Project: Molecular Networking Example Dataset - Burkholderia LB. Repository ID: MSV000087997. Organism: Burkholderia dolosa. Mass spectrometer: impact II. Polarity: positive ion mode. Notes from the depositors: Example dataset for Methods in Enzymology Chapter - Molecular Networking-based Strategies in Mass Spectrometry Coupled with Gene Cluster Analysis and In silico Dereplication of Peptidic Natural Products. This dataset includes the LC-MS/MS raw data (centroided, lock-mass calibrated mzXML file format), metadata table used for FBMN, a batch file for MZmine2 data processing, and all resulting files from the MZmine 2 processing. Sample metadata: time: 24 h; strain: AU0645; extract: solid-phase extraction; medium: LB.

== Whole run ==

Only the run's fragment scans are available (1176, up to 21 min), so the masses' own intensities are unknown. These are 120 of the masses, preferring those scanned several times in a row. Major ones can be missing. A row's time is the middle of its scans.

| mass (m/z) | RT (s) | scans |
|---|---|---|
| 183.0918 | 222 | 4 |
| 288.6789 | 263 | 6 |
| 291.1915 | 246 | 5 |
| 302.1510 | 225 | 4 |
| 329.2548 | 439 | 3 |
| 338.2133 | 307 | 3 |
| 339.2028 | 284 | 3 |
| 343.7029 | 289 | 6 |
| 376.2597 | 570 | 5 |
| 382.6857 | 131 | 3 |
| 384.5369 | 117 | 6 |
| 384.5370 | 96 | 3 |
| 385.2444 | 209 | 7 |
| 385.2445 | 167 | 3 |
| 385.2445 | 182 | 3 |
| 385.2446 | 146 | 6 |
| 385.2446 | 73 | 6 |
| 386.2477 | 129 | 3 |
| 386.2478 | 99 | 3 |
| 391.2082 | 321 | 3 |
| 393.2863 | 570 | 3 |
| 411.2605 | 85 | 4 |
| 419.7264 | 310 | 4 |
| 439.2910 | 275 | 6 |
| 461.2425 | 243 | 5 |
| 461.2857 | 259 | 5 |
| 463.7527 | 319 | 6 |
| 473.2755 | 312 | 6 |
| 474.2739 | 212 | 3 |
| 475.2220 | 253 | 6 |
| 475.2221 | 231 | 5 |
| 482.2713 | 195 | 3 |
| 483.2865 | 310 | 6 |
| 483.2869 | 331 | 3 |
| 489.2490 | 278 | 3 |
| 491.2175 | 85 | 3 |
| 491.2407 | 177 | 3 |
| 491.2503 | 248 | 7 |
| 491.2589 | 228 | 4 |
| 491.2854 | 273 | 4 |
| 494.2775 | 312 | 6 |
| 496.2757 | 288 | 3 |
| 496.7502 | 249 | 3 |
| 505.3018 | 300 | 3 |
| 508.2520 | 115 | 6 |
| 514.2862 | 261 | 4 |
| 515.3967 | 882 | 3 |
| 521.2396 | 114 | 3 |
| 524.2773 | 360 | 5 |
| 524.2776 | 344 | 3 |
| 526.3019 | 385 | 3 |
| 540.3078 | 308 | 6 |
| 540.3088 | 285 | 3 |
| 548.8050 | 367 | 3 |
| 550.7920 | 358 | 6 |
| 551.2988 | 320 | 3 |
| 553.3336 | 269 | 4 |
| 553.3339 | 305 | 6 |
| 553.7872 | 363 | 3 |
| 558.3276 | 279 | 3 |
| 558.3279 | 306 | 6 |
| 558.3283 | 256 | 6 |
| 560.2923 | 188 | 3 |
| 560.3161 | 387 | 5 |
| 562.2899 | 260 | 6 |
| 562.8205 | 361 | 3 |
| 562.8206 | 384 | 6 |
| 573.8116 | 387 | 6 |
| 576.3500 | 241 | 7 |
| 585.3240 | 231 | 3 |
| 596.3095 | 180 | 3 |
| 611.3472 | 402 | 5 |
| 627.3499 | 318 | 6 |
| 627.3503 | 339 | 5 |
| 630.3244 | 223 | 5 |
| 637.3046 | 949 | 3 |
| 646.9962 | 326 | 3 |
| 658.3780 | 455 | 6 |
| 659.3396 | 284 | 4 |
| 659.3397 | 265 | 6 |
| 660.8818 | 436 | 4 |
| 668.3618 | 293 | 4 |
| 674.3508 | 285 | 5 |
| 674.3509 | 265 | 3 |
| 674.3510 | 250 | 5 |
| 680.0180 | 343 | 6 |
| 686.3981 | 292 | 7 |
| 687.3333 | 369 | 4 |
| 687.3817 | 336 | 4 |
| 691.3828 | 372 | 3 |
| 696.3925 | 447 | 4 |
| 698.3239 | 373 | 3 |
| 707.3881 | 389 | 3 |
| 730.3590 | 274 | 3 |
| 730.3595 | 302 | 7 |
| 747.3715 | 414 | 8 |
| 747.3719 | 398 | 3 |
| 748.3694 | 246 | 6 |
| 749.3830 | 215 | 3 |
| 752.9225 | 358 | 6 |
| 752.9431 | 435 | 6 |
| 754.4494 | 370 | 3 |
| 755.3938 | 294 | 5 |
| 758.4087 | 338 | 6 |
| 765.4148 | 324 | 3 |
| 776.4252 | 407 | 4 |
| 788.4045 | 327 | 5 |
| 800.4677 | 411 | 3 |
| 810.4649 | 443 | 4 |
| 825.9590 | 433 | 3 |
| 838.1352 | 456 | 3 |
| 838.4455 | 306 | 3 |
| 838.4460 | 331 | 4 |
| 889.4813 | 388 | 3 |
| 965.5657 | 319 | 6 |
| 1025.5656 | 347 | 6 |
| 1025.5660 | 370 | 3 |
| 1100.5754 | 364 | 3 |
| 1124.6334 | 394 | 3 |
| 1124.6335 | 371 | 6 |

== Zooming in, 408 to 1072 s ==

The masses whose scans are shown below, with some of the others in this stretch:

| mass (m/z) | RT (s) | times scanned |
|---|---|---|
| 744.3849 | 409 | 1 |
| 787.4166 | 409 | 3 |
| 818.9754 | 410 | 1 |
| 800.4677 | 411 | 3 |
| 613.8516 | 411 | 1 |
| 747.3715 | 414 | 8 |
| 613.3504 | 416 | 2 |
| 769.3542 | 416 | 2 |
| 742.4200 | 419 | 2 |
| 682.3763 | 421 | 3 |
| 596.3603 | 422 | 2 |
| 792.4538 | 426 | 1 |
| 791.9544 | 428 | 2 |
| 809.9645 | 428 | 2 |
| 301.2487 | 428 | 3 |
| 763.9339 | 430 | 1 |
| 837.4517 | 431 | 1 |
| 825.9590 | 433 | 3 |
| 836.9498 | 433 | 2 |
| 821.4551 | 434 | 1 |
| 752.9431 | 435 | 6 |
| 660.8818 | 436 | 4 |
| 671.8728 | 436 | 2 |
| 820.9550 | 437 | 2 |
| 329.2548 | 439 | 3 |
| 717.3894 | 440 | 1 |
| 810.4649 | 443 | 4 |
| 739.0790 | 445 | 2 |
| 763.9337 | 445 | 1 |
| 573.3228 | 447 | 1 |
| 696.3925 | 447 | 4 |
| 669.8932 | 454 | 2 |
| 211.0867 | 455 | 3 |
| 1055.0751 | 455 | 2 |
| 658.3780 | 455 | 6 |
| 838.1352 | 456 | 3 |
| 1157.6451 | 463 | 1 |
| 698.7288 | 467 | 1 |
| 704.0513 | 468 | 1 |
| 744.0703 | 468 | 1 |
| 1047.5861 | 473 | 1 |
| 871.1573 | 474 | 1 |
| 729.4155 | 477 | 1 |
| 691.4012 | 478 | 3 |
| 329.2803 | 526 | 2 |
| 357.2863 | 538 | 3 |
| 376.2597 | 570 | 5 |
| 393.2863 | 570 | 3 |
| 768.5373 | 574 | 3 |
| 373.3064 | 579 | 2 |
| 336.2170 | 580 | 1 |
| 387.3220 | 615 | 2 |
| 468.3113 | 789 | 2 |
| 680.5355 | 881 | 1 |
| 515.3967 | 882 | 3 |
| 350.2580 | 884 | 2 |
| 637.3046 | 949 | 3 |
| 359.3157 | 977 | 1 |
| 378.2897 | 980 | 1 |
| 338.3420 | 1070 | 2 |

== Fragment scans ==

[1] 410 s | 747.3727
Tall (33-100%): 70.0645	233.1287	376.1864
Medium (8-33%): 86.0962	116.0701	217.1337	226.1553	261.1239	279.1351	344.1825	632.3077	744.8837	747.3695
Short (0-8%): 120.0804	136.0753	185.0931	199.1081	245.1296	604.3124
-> Ion C39H51N6O9+, likely [M+H]+ of C39H50N6O9; structure open. Likely class: Polypeptides.
Ranked candidates for C39H50N6O9 [M+H]+: CC(C)CC(NC(=O)C(Cc1ccccc1)NC(=O)C1CCC(=O)N1)C(=O)N1CCCC1C(=O)NC(Cc1ccc(O)cc1)C(=O)N1CCCC1C(=O)O (in silico) 16% | something else 84%
Fragment ions: 747.3695 = C39H51N6O9+ (precursor) | 632.3077 = C34H42N5O7+ | 261.1239 = C14H17N2O3+ | 245.1296 = C14H17N2O2+ | 233.1287 = C13H17N2O2+ | 226.1553 = C11H20N3O2+ | 217.1337 = C13H17N2O+ | 199.1081 = C9H15N2O3+ | 185.0931 = C8H13N2O3+ | 136.0753 = C8H10NO+ | 116.0701 = C5H10NO2+ | 86.0962 = C5H12N+ | 70.0645 = C4H8N+

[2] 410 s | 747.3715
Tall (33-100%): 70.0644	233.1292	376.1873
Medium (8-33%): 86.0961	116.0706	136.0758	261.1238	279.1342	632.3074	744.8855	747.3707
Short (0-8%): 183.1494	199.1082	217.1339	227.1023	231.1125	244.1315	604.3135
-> Ion C39H51N6O9+, likely [M+H]+ of C39H50N6O9; structure open. Likely class: Polypeptides.
Ranked candidates for C39H50N6O9 [M+H]+: CC(C)CC(NC(=O)C(Cc1ccccc1)NC(=O)C1CCC(=O)N1)C(=O)N1CCCC1C(=O)NC(Cc1ccc(O)cc1)C(=O)N1CCCC1C(=O)O (in silico) 16% | something else 84%
Fragment ions: 747.3707 = C39H51N6O9+ (precursor) | 632.3074 = C34H42N5O7+ | 261.1238 = C14H17N2O3+ | 233.1292 = C13H17N2O2+ | 217.1339 = C13H17N2O+ | 183.1494 = C10H19N2O+ | 136.0758 = C8H10NO+ | 116.0706 = C5H10NO2+ | 86.0961 = C5H12N+ | 70.0644 = C4H8N+

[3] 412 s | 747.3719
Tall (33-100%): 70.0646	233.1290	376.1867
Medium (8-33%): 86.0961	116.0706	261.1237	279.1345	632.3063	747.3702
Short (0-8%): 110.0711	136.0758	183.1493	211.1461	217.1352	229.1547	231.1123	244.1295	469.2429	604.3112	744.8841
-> Ion C39H51N6O9+, likely [M+H]+ of C39H50N6O9; structure open. Likely class: Polypeptides.
Ranked candidates for C39H50N6O9 [M+H]+: CC(C)CC(NC(=O)C(Cc1ccccc1)NC(=O)C1CCC(=O)N1)C(=O)N1CCCC1C(=O)NC(Cc1ccc(O)cc1)C(=O)N1CCCC1C(=O)O (in silico) 16% | something else 84%
Fragment ions: 747.3702 = C39H51N6O9+ (precursor) | 632.3063 = C34H42N5O7+ | 261.1237 = C14H17N2O3+ | 233.1290 = C13H17N2O2+ | 183.1493 = C10H19N2O+ | 136.0758 = C8H10NO+ | 116.0706 = C5H10NO2+ | 86.0961 = C5H12N+ | 70.0646 = C4H8N+

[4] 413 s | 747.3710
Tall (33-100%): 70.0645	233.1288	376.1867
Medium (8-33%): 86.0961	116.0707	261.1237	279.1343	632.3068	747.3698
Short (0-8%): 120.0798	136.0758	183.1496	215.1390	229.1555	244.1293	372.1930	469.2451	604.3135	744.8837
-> Ion C39H51N6O9+, likely [M+H]+ of C39H50N6O9; structure open. Likely class: Polypeptides.
Ranked candidates for C39H50N6O9 [M+H]+: CC(C)CC(NC(=O)C(Cc1ccccc1)NC(=O)C1CCC(=O)N1)C(=O)N1CCCC1C(=O)NC(Cc1ccc(O)cc1)C(=O)N1CCCC1C(=O)O (in silico) 16% | something else 84%
Fragment ions: 747.3698 = C39H51N6O9+ (precursor) | 632.3068 = C34H42N5O7+ | 261.1237 = C14H17N2O3+ | 233.1288 = C13H17N2O2+ | 136.0758 = C8H10NO+ | 116.0707 = C5H10NO2+ | 86.0961 = C5H12N+ | 70.0645 = C4H8N+

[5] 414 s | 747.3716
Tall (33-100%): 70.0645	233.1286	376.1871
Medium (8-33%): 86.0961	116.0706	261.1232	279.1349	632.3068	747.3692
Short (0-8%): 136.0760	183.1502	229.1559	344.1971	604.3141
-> Ion C39H51N6O9+, likely [M+H]+ of C39H50N6O9; structure open. Likely class: Polypeptides.
Ranked candidates for C39H50N6O9 [M+H]+: CC(C)CC(NC(=O)C(Cc1ccccc1)NC(=O)C1CCC(=O)N1)C(=O)N1CCCC1C(=O)NC(Cc1ccc(O)cc1)C(=O)N1CCCC1C(=O)O (in silico) 10% | something else 90%
Fragment ions: 747.3692 = C39H51N6O9+ (precursor) | 632.3068 = C34H42N5O7+ | 261.1232 = C14H17N2O3+ | 233.1286 = C13H17N2O2+ | 136.0760 = C8H10NO+ | 116.0706 = C5H10NO2+ | 86.0961 = C5H12N+ | 70.0645 = C4H8N+

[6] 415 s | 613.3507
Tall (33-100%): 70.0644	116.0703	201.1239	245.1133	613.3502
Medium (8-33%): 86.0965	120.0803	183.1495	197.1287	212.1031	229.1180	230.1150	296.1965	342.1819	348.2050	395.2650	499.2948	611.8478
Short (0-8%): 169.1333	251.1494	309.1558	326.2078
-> Ion formula probably C28H49N6O9+. The call may need more than this one scan.
Fragment ions: 613.3502 = C28H49N6O9+ (precursor) | 326.2078 = C16H28N3O4+ | 296.1965 = C15H26N3O3+ | 212.1031 = C9H14N3O3+ | 201.1239 = C9H17N2O3+ | 197.1287 = C10H17N2O2+ | 183.1495 = C10H19N2O+ | 169.1333 = C9H17N2O+ | 120.0803 = C8H10N+ | 116.0703 = C5H10NO2+ | 86.0965 = C5H12N+ | 70.0644 = C4H8N+

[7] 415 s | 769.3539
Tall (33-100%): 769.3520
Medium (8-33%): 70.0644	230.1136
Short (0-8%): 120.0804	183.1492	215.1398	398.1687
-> Comes out with scan 1, and the two masses fit one molecule, C39H50N6O9, as [M+H]+ there and [M+Na]+ here. The ion is then C39H50N6NaO9+.
Fragment ions: 769.3520 = C39H50N6NaO9+ (precursor) | 183.1492 = C10H19N2O+ | 120.0804 = C8H10N+ | 70.0644 = C4H8N+

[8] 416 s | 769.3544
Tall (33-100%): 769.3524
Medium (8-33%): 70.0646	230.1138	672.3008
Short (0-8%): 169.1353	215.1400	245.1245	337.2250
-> Comes out with scan 1, and the two masses fit one molecule, C39H50N6O9, as [M+H]+ there and [M+Na]+ here. The ion is then C39H50N6NaO9+.
Fragment ions: 769.3524 = C39H50N6NaO9+ (precursor) | 70.0646 = C4H8N+

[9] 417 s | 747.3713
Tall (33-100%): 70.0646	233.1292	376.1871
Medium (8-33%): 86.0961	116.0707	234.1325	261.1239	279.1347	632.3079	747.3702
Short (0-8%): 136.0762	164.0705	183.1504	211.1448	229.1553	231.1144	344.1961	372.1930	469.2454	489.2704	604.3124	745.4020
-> Ion C39H51N6O9+, likely [M+H]+ of C39H50N6O9; structure open. Likely class: Polypeptides.
Ranked candidates for C39H50N6O9 [M+H]+: CC(C)CC(NC(=O)C(Cc1ccccc1)NC(=O)C1CCC(=O)N1)C(=O)N1CCCC1C(=O)NC(Cc1ccc(O)cc1)C(=O)N1CCCC1C(=O)O (in silico) 16% | something else 84%
Fragment ions: 747.3702 = C39H51N6O9+ (precursor) | 632.3079 = C34H42N5O7+ | 261.1239 = C14H17N2O3+ | 233.1292 = C13H17N2O2+ | 136.0762 = C8H10NO+ | 116.0707 = C5H10NO2+ | 86.0961 = C5H12N+ | 70.0646 = C4H8N+

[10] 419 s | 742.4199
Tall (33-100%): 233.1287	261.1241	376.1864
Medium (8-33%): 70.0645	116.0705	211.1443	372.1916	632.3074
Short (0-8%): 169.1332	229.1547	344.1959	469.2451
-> Small ions: 116.0705 C5H10NO2+, 70.0645 C4H8N+. Commonly read as 70.0645 (proline immonium), though other structures fit.

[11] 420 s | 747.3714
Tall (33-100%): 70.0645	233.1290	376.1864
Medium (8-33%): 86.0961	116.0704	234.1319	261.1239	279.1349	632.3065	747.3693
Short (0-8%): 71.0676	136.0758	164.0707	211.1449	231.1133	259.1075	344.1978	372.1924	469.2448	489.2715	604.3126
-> Ion C39H51N6O9+, likely [M+H]+ of C39H50N6O9; structure open. Likely class: Polypeptides.
Ranked candidates for C39H50N6O9 [M+H]+: CC(C)CC(NC(=O)C(Cc1ccccc1)NC(=O)C1CCC(=O)N1)C(=O)N1CCCC1C(=O)NC(Cc1ccc(O)cc1)C(=O)N1CCCC1C(=O)O (in silico) 16% | something else 84%
Fragment ions: 747.3693 = C39H51N6O9+ (precursor) | 632.3065 = C34H42N5O7+ | 261.1239 = C14H17N2O3+ | 233.1290 = C13H17N2O2+ | 136.0758 = C8H10NO+ | 116.0704 = C5H10NO2+ | 86.0961 = C5H12N+ | 70.0645 = C4H8N+

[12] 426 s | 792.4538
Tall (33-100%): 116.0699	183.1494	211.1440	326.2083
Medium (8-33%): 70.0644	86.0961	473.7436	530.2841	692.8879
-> Ion formula probably C40H63N7NaO8+. This ion alone may not settle the call.
Fragment ions: 183.1494 = C10H19N2O+ | 116.0699 = C5H10NO2+ | 86.0961 = C5H12N+ | 70.0644 = C4H8N+

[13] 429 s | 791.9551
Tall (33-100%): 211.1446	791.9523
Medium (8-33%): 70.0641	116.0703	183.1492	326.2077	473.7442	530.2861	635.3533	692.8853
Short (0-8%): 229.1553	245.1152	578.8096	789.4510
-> Small ions: 116.0703 C5H10NO2+, 70.0641 C4H8N+. Commonly read as 70.0641 (proline immonium), though other structures fit.

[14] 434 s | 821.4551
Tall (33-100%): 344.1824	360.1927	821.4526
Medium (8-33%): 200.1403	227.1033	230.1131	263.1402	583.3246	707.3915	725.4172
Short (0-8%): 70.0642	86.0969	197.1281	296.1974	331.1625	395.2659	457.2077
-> Small ions: 86.0969 C5H12N+, 70.0642 C4H8N+.

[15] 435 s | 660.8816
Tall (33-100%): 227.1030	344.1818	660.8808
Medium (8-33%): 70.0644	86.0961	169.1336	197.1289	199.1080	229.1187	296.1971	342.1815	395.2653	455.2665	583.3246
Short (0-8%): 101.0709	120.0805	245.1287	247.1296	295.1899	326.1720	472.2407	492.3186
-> Small ions: 101.0709 C4H9N2O+, 86.0961 C5H12N+, 70.0644 C4H8N+. Commonly read as 70.0644 (proline immonium), though other structures fit.

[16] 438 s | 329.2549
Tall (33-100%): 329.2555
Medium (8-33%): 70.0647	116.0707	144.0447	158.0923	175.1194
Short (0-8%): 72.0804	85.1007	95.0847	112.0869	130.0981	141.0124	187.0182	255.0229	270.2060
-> Ion C16H33N4O3+, likely [M+H]+ of C16H32N4O3; structure open. Likely class: Carboxylic acids and derivatives.
Ranked candidates for C16H32N4O3 [M+H]+: C10:0 N-Acyl Arginine, CCCCCCCCCC(=O)NC(CCCNC(=N)N)C(=O)O (in silico) 13% | something else 87%
Fragment ions: 329.2555 = C16H33N4O3+ (precursor) | 270.2060 = C15H28NO3+ (loss of CH5N3) | 175.1194 = C6H15N4O2+ | 158.0923 = C6H12N3O2+ | 144.0447 = C9H6NO+ | 130.0981 = C5H12N3O+ | 116.0707 = C5H10NO2+ | 112.0869 = C5H10N3+ | 95.0847 = C7H11+ | 85.1007 = C6H13+ | 72.0804 = C4H10N+ | 70.0647 = C4H8N+

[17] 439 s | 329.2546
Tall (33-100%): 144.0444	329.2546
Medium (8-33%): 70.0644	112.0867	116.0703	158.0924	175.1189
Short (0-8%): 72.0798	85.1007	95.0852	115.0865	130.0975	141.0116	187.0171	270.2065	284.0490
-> Ion C16H33N4O3+, likely [M+H]+ of C16H32N4O3; structure open. Likely class: Carboxylic acids and derivatives.
Ranked candidates for C16H32N4O3 [M+H]+: C10:0 N-Acyl Arginine, CCCCCCCCCC(=O)NC(CCCNC(=N)N)C(=O)O (in silico) 13% | something else 87%
Fragment ions: 329.2546 = C16H33N4O3+ (precursor) | 270.2065 = C15H28NO3+ (loss of CH5N3) | 175.1189 = C6H15N4O2+ | 158.0924 = C6H12N3O2+ | 144.0444 = C9H6NO+ | 130.0975 = C5H12N3O+ | 116.0703 = C5H10NO2+ | 115.0865 = C5H11N2O+ | 112.0867 = C5H10N3+ | 95.0852 = C7H11+ | 85.1007 = C6H13+ | 72.0798 = C4H10N+ | 70.0644 = C4H8N+

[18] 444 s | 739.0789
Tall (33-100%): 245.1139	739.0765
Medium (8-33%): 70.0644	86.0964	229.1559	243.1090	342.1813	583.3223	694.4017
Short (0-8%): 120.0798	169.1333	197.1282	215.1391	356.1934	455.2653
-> Small ions: 86.0964 C5H12N+, 70.0644 C4H8N+. Commonly read as 70.0644 (proline immonium), though other structures fit.

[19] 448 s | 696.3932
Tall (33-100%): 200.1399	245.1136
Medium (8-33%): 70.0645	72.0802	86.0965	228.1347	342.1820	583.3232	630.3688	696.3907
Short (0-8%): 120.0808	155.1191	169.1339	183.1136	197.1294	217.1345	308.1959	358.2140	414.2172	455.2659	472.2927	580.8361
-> Small ions: 86.0965 C5H12N+, 72.0802 C4H10N+, 70.0645 C4H8N+. Commonly read as 70.0645 (proline immonium), though other structures fit.

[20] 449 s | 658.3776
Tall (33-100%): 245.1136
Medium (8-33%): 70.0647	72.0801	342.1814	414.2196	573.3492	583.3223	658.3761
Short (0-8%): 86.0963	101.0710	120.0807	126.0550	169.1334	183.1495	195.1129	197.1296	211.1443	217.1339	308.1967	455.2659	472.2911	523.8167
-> Small ions: 86.0963 C5H12N+, 72.0801 C4H10N+, 70.0647 C4H8N+. Commonly read as 70.0647 (proline immonium), though other structures fit.

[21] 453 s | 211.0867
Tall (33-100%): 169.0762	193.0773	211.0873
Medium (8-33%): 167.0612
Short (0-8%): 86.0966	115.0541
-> Tentatively 1-acetyl beta carboline, CC(=O)c1nccc2c1[nH]c1ccccc12 (C13H10N2O, [M+H]+).
Ranked candidates for C13H10N2O [M+H]+: 1-acetyl beta carboline, CC(=O)c1nccc2c1[nH]c1ccccc12 57% | 1-(9H-pyrido[3,4-b]indol-3-yl)ethanone, CC(=O)c1cc2c(cn1)[nH]c1ccccc12 4% | something else 39%
Fragment ions: 211.0873 = C13H11N2O+ (precursor) | 193.0773 = C13H9N2+ (loss of H2O) | 169.0762 = C11H9N2+ (loss of C2H2O) | 167.0612 = C11H7N2+ (loss of C2H4O) | 115.0541 = C9H7+ (loss of C4H4N2O)

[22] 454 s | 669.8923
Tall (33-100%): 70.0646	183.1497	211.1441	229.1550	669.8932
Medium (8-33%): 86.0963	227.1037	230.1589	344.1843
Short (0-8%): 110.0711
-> Small ions: 86.0963 C5H12N+, 70.0646 C4H8N+. Commonly read as 86.0963 (leucine or isoleucine immonium), 70.0646 (proline immonium), though other structures fit.

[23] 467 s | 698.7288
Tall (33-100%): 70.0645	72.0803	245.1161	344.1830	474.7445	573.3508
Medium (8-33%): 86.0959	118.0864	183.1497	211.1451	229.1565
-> Small ions: 118.0864 C5H12NO2+, 86.0959 C5H12N+, 72.0803 C4H10N+, 70.0645 C4H8N+. Commonly read as 86.0959 (leucine or isoleucine immonium), 70.0645 (proline immonium), though other structures fit.

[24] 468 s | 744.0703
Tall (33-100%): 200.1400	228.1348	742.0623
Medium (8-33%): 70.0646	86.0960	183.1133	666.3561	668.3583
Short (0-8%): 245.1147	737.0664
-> Small ions: 86.0960 C5H12N+, 70.0646 C4H8N+. Commonly read as 86.0960 (leucine or isoleucine immonium), 70.0646 (proline immonium), though other structures fit.

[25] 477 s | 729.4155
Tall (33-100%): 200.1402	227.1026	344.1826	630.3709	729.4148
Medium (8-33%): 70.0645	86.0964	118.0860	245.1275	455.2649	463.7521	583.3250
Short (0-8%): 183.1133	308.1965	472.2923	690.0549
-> Small ions: 118.0860 C5H12NO2+, 86.0964 C5H12N+, 70.0645 C4H8N+. Commonly read as 70.0645 (proline immonium), though other structures fit.

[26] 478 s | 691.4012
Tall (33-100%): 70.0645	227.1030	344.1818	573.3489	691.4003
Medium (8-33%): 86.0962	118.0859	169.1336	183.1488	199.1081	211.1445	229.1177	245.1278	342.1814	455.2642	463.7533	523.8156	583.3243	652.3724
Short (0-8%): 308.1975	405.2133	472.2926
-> Small ions: 118.0859 C5H12NO2+, 86.0962 C5H12N+, 70.0645 C4H8N+. Commonly read as 70.0645 (proline immonium), though other structures fit.

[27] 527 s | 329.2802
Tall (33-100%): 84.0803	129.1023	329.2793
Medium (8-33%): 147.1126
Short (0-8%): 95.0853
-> [M+H]+ of C18H36N2O3; probably Lys-C12:0, CCCCCCCCCCCC(=O)NC(CCCCN)C(=O)O or a near isomer. Likely class: Carboxylic acids and derivatives.
Ranked candidates for C18H36N2O3 [M+H]+: Lys-C12:0, CCCCCCCCCCCC(=O)NC(CCCCN)C(=O)O 22% | Lauroyl Lysine, CCCCCCCCCCCC(=O)NCCCCC(N)C(=O)O 4% | something else 74%
Fragment ions: 329.2793 = C18H37N2O3+ (precursor) | 147.1126 = C6H15N2O2+ | 129.1023 = C6H13N2O+ | 95.0853 = C7H11+ | 84.0803 = C5H10N+

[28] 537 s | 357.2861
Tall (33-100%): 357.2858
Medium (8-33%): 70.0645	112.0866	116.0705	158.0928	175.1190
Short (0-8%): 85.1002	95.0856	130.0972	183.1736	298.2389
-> Tentative: Arg-C12:0 (C18H36N4O3, [M+H]+), CCCCCCCCCCCC(=O)NC(CCCN=C(N)N)C(=O)O, or a close isomer. Branching and double-bond position are not determined by this spectrum. Compound class: Carboxylic acids and derivatives.
Fragment ions: 357.2858 = C18H37N4O3+ (precursor) | 298.2389 = C17H32NO3+ (loss of CH5N3) | 183.1736 = C12H23O+ | 175.1190 = C6H15N4O2+ | 158.0928 = C6H12N3O2+ | 130.0972 = C5H12N3O+ | 116.0705 = C5H10NO2+ | 112.0866 = C5H10N3+ | 95.0856 = C7H11+ | 85.1002 = C6H13+ | 70.0645 = C4H8N+

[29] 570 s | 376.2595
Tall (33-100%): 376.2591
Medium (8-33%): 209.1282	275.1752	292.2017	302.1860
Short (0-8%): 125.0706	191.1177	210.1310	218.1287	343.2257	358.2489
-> Tentatively CC(C)(C)C(=O)Nc1cc(NC(=O)C(C)(C)C)cc(NC(=O)C(C)(C)C)c1 (C21H33N3O3, [M+H]+). Likely class: Benzene and substituted derivatives.
Ranked candidates for C21H33N3O3 [M+H]+: CC(C)(C)C(=O)Nc1cc(NC(=O)C(C)(C)C)cc(NC(=O)C(C)(C)C)c1 69% | something else 31%
Fragment ions: 376.2591 = C21H34N3O3+ (precursor) | 358.2489 = C21H32N3O2+ (loss of H2O) | 302.1860 = C17H24N3O2+ (loss of C4H10O) | 292.2017 = C16H26N3O2+ (loss of C5H8O) | 275.1752 = C16H23N2O2+ | 218.1287 = C12H16N3O+ | 209.1282 = C11H17N2O2+ | 191.1177 = C11H15N2O+ | 125.0706 = C6H9N2O+

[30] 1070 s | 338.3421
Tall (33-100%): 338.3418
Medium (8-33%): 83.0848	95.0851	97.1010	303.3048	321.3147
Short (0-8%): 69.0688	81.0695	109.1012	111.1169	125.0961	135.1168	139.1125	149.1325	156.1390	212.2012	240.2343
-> Tentative: FA 22:1 amide (C22H43NO, [M+H]+). (fatty acid amide).
Fragment ions: 338.3418 = C22H44NO+ (precursor) | 321.3147 = C22H41O+ (loss of NH3) | 303.3048 = C22H39+ (loss of H2O + NH3) | 149.1325 = C11H17+ | 135.1168 = C10H15+ | 111.1169 = C8H15+ | 109.1012 = C8H13+ | 97.1010 = C7H13+ | 95.0851 = C7H11+ | 83.0848 = C6H11+ | 81.0695 = C6H9+ | 69.0688 = C5H9+

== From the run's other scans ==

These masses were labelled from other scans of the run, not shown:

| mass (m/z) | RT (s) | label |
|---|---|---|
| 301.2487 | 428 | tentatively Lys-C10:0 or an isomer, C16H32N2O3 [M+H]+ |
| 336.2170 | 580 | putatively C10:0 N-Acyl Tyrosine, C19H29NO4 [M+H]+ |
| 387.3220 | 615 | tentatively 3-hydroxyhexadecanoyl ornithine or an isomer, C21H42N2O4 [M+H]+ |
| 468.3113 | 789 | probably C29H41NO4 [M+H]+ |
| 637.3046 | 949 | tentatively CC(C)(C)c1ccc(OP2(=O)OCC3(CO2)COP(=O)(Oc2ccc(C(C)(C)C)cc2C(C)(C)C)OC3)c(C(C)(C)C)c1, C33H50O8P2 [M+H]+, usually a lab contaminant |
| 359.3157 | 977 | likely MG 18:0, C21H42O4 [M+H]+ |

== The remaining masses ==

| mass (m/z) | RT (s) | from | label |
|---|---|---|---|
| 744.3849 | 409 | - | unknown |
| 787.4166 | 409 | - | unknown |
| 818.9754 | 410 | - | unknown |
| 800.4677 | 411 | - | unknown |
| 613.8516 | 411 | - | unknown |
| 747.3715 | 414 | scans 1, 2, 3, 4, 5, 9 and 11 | probably C39H50N6O9 [M+H]+ |
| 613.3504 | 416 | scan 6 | tentatively C28H49N6O9+ |
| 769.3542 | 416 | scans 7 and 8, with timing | probably [M+Na]+ of the molecule that gives 747.3715 (C39H50N6O9) |
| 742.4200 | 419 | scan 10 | unknown |
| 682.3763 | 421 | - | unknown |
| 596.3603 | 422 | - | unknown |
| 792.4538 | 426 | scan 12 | tentatively C40H63N7NaO8+ |
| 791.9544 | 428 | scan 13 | unknown |
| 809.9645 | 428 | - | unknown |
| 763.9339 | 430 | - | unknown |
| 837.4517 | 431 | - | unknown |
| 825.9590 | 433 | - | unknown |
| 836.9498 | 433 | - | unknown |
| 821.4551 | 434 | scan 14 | unknown |
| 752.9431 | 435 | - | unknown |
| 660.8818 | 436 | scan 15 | unknown |
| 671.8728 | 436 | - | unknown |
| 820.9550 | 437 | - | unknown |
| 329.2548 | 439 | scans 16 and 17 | probably C16H32N4O3 [M+H]+ |
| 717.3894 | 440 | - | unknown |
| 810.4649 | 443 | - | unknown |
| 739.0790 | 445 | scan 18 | unknown |
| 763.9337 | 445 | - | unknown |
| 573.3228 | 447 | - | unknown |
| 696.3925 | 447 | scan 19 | unknown |
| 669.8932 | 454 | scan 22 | unknown |
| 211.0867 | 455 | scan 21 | tentatively 1-acetyl beta carboline, C13H10N2O [M+H]+ |
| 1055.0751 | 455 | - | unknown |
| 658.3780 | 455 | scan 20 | unknown |
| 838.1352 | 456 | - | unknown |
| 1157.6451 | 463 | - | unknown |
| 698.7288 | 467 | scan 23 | unknown |
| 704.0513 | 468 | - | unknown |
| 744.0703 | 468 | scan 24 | unknown |
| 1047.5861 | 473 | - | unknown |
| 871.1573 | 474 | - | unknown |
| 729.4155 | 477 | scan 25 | unknown |
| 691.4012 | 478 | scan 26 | unknown |
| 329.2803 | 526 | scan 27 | likely Lys-C12:0 or an isomer, C18H36N2O3 [M+H]+ |
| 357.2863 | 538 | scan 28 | tentatively Arg-C12:0 or an isomer, C18H36N4O3 [M+H]+ |
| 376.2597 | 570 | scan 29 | tentatively CC(C)(C)C(=O)Nc1cc(NC(=O)C(C)(C)C)cc(NC(=O)C(C)(C)C)c1, C21H33N3O3 [M+H]+, usually a lab contaminant |
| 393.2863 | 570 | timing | probably [M+NH4]+ of the molecule that gives 376.2597 (C21H33N3O3), usually a lab contaminant |
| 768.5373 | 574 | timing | probably [2M+NH4]+ of the molecule that gives 376.2597 (C21H33N3O3), usually a lab contaminant |
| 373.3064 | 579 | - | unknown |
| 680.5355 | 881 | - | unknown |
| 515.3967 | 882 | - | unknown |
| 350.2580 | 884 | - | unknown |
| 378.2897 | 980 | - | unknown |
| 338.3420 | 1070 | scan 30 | tentatively FA 22:1 amide or an isomer, C22H43NO [M+H]+, usually a lab contaminant |

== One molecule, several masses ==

- At 414 s, 2 masses probably come from one molecule, C39H50N6O9: 747.3715 [M+H]+ and 769.3542 [M+Na]+.
- At 570 s, 3 masses probably come from one molecule, tentatively CC(C)(C)C(=O)Nc1cc(NC(=O)C(C)(C)C)cc(NC(=O)C(C)(C)C)c1 (C21H33N3O3), usually a lab contaminant: 376.2597 [M+H]+, 393.2863 [M+NH4]+ and 768.5373 [2M+NH4]+.